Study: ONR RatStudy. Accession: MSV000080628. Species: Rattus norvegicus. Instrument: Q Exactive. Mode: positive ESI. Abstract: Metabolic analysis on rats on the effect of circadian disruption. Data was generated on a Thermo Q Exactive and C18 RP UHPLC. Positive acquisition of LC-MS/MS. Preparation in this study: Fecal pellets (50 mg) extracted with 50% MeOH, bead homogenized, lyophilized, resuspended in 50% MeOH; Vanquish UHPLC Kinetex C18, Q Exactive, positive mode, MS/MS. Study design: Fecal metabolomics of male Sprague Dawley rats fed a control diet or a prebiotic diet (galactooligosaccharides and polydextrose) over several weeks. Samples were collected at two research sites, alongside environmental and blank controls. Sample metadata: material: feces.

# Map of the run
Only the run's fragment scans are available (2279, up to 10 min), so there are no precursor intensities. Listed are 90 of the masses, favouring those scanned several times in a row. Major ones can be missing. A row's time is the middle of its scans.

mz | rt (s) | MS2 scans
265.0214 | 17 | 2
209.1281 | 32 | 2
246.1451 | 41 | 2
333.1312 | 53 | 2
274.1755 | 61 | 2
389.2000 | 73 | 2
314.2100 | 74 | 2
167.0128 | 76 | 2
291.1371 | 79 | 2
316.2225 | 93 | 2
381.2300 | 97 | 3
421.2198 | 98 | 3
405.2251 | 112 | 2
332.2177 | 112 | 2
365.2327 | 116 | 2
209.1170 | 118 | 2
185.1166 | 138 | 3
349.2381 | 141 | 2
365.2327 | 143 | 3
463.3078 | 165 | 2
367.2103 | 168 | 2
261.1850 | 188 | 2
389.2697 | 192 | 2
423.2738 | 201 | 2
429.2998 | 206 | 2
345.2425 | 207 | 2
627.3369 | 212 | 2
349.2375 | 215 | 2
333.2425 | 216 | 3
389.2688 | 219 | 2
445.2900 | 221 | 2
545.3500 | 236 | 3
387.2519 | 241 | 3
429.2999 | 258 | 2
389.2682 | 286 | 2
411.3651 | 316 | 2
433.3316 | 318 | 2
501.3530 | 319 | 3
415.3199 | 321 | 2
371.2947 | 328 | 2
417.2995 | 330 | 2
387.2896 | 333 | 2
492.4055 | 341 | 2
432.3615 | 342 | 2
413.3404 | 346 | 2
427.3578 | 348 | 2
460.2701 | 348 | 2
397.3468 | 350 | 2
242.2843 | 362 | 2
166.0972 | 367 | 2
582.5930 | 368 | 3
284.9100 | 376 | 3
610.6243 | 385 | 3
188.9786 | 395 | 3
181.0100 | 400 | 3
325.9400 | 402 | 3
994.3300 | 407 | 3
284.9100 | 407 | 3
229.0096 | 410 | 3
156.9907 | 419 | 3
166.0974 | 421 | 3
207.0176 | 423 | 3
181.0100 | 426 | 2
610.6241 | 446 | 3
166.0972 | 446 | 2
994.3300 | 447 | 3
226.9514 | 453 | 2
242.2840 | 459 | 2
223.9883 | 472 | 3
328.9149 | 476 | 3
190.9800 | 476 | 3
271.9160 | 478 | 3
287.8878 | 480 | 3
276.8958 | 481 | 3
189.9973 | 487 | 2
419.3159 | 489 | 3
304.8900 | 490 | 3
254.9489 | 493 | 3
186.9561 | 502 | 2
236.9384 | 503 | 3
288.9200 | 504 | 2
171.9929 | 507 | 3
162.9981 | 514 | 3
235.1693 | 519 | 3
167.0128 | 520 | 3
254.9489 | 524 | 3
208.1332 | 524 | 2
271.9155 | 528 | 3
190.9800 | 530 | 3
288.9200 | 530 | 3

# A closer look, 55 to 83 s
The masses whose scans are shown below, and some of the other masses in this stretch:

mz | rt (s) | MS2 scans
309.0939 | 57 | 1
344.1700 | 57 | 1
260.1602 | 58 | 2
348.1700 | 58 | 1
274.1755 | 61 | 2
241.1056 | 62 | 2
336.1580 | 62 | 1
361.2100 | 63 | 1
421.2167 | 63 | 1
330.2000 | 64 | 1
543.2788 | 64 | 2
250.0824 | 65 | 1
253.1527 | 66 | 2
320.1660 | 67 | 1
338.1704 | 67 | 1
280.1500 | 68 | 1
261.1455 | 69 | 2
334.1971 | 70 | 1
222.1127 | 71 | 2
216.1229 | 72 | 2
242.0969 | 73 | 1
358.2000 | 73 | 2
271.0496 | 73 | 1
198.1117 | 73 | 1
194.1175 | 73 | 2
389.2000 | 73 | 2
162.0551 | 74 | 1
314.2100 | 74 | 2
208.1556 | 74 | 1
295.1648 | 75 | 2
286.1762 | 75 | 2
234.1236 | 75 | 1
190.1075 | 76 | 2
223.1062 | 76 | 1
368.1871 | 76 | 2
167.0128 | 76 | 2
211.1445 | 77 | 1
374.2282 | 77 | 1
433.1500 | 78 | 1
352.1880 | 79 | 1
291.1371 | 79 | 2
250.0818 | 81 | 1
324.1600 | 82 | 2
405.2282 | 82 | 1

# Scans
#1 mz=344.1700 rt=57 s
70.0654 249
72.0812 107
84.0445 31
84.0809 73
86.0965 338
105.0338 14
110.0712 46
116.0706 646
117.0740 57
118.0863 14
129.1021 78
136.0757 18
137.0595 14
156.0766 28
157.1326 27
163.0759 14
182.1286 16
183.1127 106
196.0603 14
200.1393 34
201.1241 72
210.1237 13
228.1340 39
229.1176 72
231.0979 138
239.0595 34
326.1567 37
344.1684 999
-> Low-mass fragments fit 116.0706 C5H10NO2+, 86.0965 C5H12N+, 84.0809 C5H10N+, 72.0812 C4H10N+, 70.0654 C4H8N+.

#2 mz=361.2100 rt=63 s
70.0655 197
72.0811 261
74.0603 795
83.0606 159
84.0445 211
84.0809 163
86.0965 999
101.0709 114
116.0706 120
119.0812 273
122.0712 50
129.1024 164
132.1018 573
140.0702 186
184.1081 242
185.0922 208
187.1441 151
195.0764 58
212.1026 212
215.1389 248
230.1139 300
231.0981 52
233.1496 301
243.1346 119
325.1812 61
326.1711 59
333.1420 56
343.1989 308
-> C15H29N4O6+; most likely C15H28N4O6 as [M+H]+. No structure assigned.
Peak assignments: 70.0655 C4H8N+; 72.0811 C4H10N+; 74.0603 C3H8NO+; 83.0606 C4H7N2+; 84.0445 C4H6NO+; 84.0809 C5H10N+; 86.0965 C5H12N+; 101.0709 C4H9N2O+; 116.0706 C5H10NO2+; 119.0812 C4H11N2O2+; 122.0712 C6H8N3+; 129.1024 C6H13N2O+; 132.1018 C6H14NO2+; 140.0702 C7H10NO2+; 184.1081 C8H14N3O2+; 185.0922 C8H13N2O3+; 187.1441 C9H19N2O2+; 195.0764 C9H11N2O3+; 212.1026 C9H14N3O3+; 215.1389 C10H19N2O3+; 230.1139 C9H16N3O4+; 231.0981 C9H15N2O5+; 233.1496 C10H21N2O4+; 243.1346 C11H19N2O4+; 326.1711 C15H24N3O5+; 343.1989 C15H27N4O5+

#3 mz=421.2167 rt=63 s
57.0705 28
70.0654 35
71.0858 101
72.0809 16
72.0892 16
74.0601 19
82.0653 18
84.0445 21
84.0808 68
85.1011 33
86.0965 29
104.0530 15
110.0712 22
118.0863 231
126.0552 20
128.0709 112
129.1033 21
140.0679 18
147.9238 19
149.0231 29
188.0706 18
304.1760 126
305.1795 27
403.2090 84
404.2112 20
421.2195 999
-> Candidate ion formulas, none certain: C18H33N2O9+, score 0.73; C17H30N6NaO5+, score 0.08. Top candidate: [M+H]+ of C18H32N2O9. Assuming C18H33N2O9+: assigned product ions: 403.2090 C18H31N2O8+, 304.1760 C14H26NO6+, 188.0706 C11H10NO2+, 149.0231 C8H5O3+, 129.1033 C6H13N2O+, 128.0709 C6H10NO2+, 126.0552 C6H8NO2+, 118.0863 C5H12NO2+, 86.0965 C5H12N+, 85.1011 C6H13+, 84.0808 C5H10N+, 84.0445 C4H6NO+, 82.0653 C5H8N+, 74.0601 C3H8NO+, 72.0809 C4H10N+, 71.0858 C5H11+, 70.0654 C4H8N+, 57.0705 C4H9+.

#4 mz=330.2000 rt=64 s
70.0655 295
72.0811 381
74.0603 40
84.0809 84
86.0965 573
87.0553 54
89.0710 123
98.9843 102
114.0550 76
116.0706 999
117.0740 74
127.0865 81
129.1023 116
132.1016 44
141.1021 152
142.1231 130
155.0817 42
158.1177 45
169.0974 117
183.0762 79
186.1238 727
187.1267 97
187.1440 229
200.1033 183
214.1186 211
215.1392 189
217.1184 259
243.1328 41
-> Tentatively Ile-Thr-Pro, CCC(C)C(N)C(=O)NC(C(=O)N1CCCC1C(=O)O)C(C)O or a related isomer (C15H27N3O5, [M+H]+). Likely class: Carboxylic acids and derivatives.
Peak assignments: 70.0655 C4H8N+; 72.0811 C4H10N+; 84.0809 C5H10N+; 86.0965 C5H12N+; 87.0553 C3H7N2O+; 89.0710 C3H9N2O+; 114.0550 C5H8NO2+; 116.0706 C5H10NO2+; 127.0865 C6H11N2O+; 129.1023 C6H13N2O+; 132.1016 C6H14NO2+; 141.1021 C7H13N2O+; 142.1231 C8H16NO+; 155.0817 C7H11N2O2+; 158.1177 C8H16NO2+; 169.0974 C8H13N2O2+; 183.0762 C8H11N2O3+; 186.1238 C8H16N3O2+; 187.1440 C9H19N2O2+; 200.1033 C8H14N3O3+; 214.1186 C9H16N3O3+; 215.1392 C10H19N2O3+; 217.1184 C9H17N2O4+; 243.1328 C11H19N2O4+
Candidates for C15H27N3O5 [M+H]+, with the chance of each: Ile-Thr-Pro, CCC(C)C(N)C(=O)NC(C(=O)N1CCCC1C(=O)O)C(C)O (9%); Leu-Thr-Pro, CC(C)CC(N)C(=O)NC(C(=O)N1CCCC1C(=O)O)C(C)O (7%); something else (84%)

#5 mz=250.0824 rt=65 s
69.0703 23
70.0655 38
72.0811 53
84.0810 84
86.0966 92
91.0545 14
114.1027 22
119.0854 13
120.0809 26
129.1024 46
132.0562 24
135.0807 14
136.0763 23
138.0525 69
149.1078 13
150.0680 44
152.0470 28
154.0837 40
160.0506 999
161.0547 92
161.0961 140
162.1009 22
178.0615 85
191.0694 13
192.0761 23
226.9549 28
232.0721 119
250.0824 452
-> Tentative composition C11H12N3O4+. This scan alone may not settle the call.
Peak assignments: 160.0506 C8H6N3O+; 178.0615 C8H8N3O2+; 232.0721 C11H10N3O3+; 250.0824 C11H12N3O4+ (precursor)

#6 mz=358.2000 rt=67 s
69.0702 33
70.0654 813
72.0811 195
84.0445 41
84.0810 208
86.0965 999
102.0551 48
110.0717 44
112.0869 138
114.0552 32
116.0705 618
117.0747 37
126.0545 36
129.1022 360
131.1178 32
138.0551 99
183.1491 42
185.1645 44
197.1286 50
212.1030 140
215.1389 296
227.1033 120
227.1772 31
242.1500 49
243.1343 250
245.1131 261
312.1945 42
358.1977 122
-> C16H28N3O6+; most likely C16H27N3O6 as [M+H]+. No structure assigned. This scan alone may not settle the call.
Peak assignments: 70.0654 C4H8N+; 72.0811 C4H10N+; 84.0445 C4H6NO+; 84.0810 C5H10N+; 86.0965 C5H12N+; 102.0551 C4H8NO2+; 110.0717 C5H8N3+; 112.0869 C5H10N3+; 116.0705 C5H10NO2+; 129.1022 C6H13N2O+; 138.0551 C7H8NO2+; 183.1491 C10H19N2O+; 185.1645 C10H21N2O+; 197.1286 C10H17N2O2+; 212.1030 C9H14N3O3+; 215.1389 C10H19N2O3+; 227.1033 C10H15N2O4+; 242.1500 C11H20N3O3+; 243.1343 C11H19N2O4+; 245.1131 C10H17N2O5+; 358.1977 C16H28N3O6+ (precursor)
Candidates for C16H27N3O6 [M+H]+, with the chance of each: Ile-Glu-Pro, CCC(C)C(N)C(=O)NC(CCC(=O)O)C(=O)N1CCCC1C(=O)O (21%); Leu-Glu-Pro, CC(C)CC(N)C(=O)NC(CCC(=O)O)C(=O)N1CCCC1C(=O)O (6%); something else (73%)

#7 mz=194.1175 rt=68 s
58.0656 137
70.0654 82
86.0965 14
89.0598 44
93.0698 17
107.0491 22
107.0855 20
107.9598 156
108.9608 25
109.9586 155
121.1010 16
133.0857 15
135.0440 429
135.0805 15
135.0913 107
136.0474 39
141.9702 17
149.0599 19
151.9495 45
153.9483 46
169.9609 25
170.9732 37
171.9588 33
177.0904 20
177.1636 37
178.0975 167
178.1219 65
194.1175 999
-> C11H16NO2+; most likely C11H15NO2 as [M+H]+. No structure assigned.
Peak assignments: 58.0656 C3H8N+; 70.0654 C4H8N+; 107.0491 C7H7O+; 107.0855 C8H11+; 135.0440 C8H7O2+; 149.0599 C9H9O2+; 177.0904 C11H13O2+; 178.0975 C11H14O2+•; 194.1175 C11H16NO2+ (precursor)

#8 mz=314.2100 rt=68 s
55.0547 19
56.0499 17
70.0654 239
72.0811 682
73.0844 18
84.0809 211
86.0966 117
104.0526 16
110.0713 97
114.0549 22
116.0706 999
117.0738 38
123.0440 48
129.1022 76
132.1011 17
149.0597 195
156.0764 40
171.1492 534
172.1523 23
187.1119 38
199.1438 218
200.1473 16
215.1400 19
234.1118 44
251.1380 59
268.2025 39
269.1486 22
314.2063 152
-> C15H28N3O4+; most likely C15H27N3O4 as [M+H]+. No structure assigned.
Peak assignments: 70.0654 C4H8N+; 72.0811 C4H10N+; 84.0809 C5H10N+; 86.0966 C5H12N+; 110.0713 C5H8N3+; 116.0706 C5H10NO2+; 123.0440 C7H7O2+; 129.1022 C6H13N2O+; 149.0597 C9H9O2+; 171.1492 C9H19N2O+; 199.1438 C10H19N2O2+; 251.1380 C13H19N2O3+; 314.2063 C15H28N3O4+ (precursor)

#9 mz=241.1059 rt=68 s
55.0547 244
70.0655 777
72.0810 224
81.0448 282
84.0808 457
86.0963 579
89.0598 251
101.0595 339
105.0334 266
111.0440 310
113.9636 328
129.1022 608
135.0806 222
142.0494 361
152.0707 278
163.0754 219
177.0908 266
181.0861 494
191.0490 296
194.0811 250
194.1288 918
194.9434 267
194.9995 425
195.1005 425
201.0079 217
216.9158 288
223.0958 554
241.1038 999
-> Mass differences fit H2O to 223.0958, CH2O2 to 195.1005, C2H4O2 to 181.0861, CH2O2 + H2O to 177.0908. Low-mass fragments fit 89.0598 C4H9O2+, 86.0963 C5H12N+, 84.0808 C5H10N+, 81.0448 C4H5N2+, 72.0810 C4H10N+, 70.0655 C4H8N+, 55.0547 C4H7+.

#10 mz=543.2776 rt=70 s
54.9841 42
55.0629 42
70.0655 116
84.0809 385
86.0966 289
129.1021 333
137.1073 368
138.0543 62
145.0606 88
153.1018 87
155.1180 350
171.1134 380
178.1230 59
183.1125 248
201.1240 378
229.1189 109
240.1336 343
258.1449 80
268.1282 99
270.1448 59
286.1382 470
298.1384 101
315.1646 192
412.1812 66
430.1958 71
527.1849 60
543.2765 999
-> Tentative composition C23H39N6O9+. This spectrum alone may not be enough to confirm it.
Peak assignments: 70.0655 C4H8N+; 84.0809 C5H10N+; 86.0966 C5H12N+; 129.1021 C6H13N2O+; 137.1073 C8H13N2+; 138.0543 C7H8NO2+; 145.0606 C5H9N2O3+; 153.1018 C8H13N2O+; 155.1180 C8H15N2O+; 171.1134 C8H15N2O2+; 178.1230 C11H16NO+; 183.1125 C9H15N2O2+; 201.1240 C9H17N2O3+; 240.1336 C11H18N3O3+; 258.1449 C11H20N3O4+; 268.1282 C12H18N3O4+; 270.1448 C12H20N3O4+; 412.1812 C17H26N5O7+; 543.2765 C23H39N6O9+ (precursor)

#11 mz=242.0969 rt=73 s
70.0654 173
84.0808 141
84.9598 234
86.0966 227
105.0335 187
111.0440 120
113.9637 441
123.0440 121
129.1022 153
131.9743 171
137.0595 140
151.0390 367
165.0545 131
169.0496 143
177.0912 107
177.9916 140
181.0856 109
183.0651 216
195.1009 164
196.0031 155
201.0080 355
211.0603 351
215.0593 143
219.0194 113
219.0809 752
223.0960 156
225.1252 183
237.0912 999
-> Low-mass fragments fit 86.0966 C5H12N+, 84.0808 C5H10N+, 70.0654 C4H8N+.

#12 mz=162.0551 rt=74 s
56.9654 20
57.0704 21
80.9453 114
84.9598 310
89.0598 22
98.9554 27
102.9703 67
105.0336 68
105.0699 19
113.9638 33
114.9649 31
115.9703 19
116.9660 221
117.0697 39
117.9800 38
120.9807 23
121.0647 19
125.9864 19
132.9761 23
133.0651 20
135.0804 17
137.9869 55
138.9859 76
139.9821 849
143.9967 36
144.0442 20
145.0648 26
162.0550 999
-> Likely magnesium adduct ion: MgC3H12N3OS+.

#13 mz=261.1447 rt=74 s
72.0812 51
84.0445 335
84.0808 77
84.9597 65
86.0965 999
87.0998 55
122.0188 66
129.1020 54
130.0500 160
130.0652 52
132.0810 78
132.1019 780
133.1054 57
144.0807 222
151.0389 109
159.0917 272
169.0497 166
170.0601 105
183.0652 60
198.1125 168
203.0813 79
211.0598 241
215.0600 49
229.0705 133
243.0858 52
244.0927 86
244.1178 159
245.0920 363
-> Tentatively gamma-Glutamylleucine, CC(C)CC(NC(=O)CCC(N)C(=O)O)C(=O)O or a related isomer (C11H20N2O5, [M+H]+).
Peak assignments: 72.0812 C4H10N+; 84.0445 C4H6NO+; 84.0808 C5H10N+; 86.0965 C5H12N+; 129.1020 C6H13N2O+; 130.0500 C5H8NO3+; 130.0652 C9H8N+; 132.0810 C9H10N+; 132.1019 C6H14NO2+; 144.0807 C10H10N+; 151.0389 C8H7O3+; 159.0917 C10H11N2+; 169.0497 C8H9O4+; 183.0652 C9H11O4+; 198.1125 C10H16NO3+; 244.1178 C11H18NO5+

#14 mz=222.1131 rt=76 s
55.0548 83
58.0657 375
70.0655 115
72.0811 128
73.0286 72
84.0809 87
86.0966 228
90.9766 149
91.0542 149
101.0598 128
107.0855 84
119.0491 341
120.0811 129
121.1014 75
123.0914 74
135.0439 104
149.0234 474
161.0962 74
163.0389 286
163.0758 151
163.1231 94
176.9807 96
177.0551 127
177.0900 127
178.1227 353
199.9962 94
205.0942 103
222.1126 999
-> C12H16NO3+; most likely C12H15NO3 as [M+H]+. No structure assigned.
Peak assignments: 55.0548 C4H7+; 58.0657 C3H8N+; 70.0655 C4H8N+; 72.0811 C4H10N+; 73.0286 C3H5O2+; 84.0809 C5H10N+; 86.0966 C5H12N+; 91.0542 C7H7+; 101.0598 C5H9O2+; 107.0855 C8H11+; 119.0491 C8H7O+; 120.0811 C8H10N+; 135.0439 C8H7O2+; 149.0234 C8H5O3+; 161.0962 C11H13O+; 163.0389 C9H7O3+; 163.0758 C10H11O2+; 177.0551 C10H9O3+; 177.0900 C11H13O2+; 178.1227 C11H16NO+; 222.1126 C12H16NO3+ (precursor)

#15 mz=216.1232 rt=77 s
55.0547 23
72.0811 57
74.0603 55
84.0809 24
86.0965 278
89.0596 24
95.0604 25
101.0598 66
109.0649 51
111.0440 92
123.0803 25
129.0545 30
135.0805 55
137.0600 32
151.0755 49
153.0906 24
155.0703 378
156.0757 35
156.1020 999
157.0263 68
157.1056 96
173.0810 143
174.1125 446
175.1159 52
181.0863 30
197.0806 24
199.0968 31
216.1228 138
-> C10H18NO4+; most likely C10H17NO4 as [M+H]+. No structure assigned.
Peak assignments: 72.0811 C4H10N+; 74.0603 C3H8NO+; 86.0965 C5H12N+; 101.0598 C5H9O2+; 109.0649 C7H9O+; 111.0440 C6H7O2+; 135.0805 C9H11O+; 151.0755 C9H11O2+; 155.0703 C8H11O3+; 156.1020 C8H14NO2+; 173.0810 C8H13O4+; 174.1125 C8H16NO3+; 216.1228 C10H18NO4+ (precursor)

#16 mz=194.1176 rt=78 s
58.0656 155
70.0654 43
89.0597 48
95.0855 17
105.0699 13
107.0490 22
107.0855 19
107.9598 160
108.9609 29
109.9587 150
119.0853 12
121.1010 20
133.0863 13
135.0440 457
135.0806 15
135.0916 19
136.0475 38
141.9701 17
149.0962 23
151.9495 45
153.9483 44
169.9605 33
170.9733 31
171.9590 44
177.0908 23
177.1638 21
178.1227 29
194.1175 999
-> C11H16NO2+; most likely C11H15NO2 as [M+H]+. No structure assigned.
Peak assignments: 58.0656 C3H8N+; 70.0654 C4H8N+; 107.0490 C7H7O+; 107.0855 C8H11+; 135.0440 C8H7O2+; 149.0962 C10H13O+; 177.0908 C11H13O2+; 194.1175 C11H16NO2+ (precursor)

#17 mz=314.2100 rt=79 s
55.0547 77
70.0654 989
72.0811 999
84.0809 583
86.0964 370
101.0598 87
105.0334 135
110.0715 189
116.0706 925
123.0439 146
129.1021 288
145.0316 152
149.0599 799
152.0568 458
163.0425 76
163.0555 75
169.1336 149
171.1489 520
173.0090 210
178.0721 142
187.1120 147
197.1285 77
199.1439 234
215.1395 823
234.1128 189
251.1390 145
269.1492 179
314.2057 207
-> C15H28N3O4+; most likely C15H27N3O4 as [M+H]+. No structure assigned.
Peak assignments: 55.0547 C4H7+; 70.0654 C4H8N+; 72.0811 C4H10N+; 84.0809 C5H10N+; 86.0964 C5H12N+; 101.0598 C5H9O2+; 105.0334 C7H5O+; 110.0715 C5H8N3+; 116.0706 C5H10NO2+; 123.0439 C7H7O2+; 129.1021 C6H13N2O+; 149.0599 C9H9O2+; 152.0568 C7H8N2O2+•; 163.0555 C13H7+; 169.1336 C9H17N2O+; 171.1489 C9H19N2O+; 187.1120 C13H15O+; 197.1285 C10H17N2O2+; 199.1439 C10H19N2O2+; 215.1395 C10H19N2O3+; 251.1390 C13H19N2O3+; 269.1492 C13H21N2O4+; 314.2057 C15H28N3O4+ (precursor)

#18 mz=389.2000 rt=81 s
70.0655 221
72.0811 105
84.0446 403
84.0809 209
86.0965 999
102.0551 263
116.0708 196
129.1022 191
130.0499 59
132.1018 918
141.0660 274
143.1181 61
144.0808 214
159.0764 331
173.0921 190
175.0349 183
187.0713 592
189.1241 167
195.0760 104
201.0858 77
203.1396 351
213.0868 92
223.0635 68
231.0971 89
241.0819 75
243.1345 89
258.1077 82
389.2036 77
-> C16H29N4O7+; most likely C16H28N4O7 as [M+H]+. No structure assigned. This scan alone may not settle the call.
Peak assignments: 70.0655 C4H8N+; 72.0811 C4H10N+; 84.0446 C4H6NO+; 84.0809 C5H10N+; 86.0965 C5H12N+; 102.0551 C4H8NO2+; 116.0708 C5H10NO2+; 129.1022 C6H13N2O+; 130.0499 C5H8NO3+; 132.1018 C6H14NO2+; 141.0660 C6H9N2O2+; 143.1181 C7H15N2O+; 144.0808 C10H10N+; 159.0764 C6H11N2O3+; 173.0921 C7H13N2O3+; 175.0349 C5H7N2O5+; 187.0713 C7H11N2O4+; 189.1241 C8H17N2O3+; 195.0760 C9H11N2O3+; 201.0858 C8H13N2O4+; 203.1396 C9H19N2O3+; 213.0868 C9H13N2O4+; 231.0971 C9H15N2O5+; 241.0819 C10H13N2O5+; 243.1345 C11H19N2O4+; 258.1077 C10H16N3O5+; 389.2036 C16H29N4O7+ (precursor)

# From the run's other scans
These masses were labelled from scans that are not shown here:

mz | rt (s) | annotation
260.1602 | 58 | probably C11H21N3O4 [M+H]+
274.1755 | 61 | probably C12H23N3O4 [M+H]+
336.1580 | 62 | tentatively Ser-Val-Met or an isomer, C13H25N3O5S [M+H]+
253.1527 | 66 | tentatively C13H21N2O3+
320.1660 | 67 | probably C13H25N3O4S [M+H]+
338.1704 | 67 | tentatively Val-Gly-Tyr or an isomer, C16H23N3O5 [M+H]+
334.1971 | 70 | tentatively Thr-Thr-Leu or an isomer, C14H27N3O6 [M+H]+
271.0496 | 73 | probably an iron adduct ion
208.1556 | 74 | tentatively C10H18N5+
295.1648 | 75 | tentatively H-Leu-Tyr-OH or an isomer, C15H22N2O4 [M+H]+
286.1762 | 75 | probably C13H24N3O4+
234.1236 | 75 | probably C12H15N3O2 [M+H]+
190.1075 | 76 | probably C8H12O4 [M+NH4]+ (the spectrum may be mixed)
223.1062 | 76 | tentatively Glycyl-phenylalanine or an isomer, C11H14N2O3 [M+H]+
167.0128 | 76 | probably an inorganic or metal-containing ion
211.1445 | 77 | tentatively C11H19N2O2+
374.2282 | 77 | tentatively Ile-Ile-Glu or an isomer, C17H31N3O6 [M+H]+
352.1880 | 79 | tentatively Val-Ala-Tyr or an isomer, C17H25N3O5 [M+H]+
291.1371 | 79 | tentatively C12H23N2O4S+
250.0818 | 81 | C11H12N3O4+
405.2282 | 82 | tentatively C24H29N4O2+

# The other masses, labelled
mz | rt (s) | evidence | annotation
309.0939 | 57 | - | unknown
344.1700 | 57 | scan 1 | unknown
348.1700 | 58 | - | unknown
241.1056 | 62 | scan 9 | unknown
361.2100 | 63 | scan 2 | probably C15H28N4O6 [M+H]+
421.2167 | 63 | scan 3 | unknown
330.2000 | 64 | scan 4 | tentatively Ile-Thr-Pro or an isomer, C15H27N3O5 [M+H]+
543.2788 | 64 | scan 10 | tentatively C23H39N6O9+
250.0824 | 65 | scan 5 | tentatively C11H12N3O4+
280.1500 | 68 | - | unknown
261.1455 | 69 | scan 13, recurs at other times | tentatively gamma-Glutamylleucine or an isomer, C11H20N2O5 [M+H]+ (perhaps background, or a peak's tail)
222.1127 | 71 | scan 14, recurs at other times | probably C12H15NO3 [M+H]+ (perhaps background, or a peak's tail)
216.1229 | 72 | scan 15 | probably C10H17NO4 [M+H]+
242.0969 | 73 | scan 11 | unknown
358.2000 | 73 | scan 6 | probably C16H27N3O6 [M+H]+
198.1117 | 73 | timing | probably [M+H-H2O]+ of the molecule that gives 216.1229 (C10H17NO4)
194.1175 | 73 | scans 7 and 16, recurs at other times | probably C11H15NO2 [M+H]+ (perhaps background, or a peak's tail)
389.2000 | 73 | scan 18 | probably C16H28N4O7 [M+H]+
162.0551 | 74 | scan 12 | probably a magnesium adduct ion
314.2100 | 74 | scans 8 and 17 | probably C15H27N3O4 [M+H]+
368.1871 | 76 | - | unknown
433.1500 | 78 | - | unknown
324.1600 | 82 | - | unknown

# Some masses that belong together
- At 72 s, 2 masses probably come from one molecule, C10H17NO4: 216.1229 [M+H]+ and 198.1117 [M+H-H2O]+.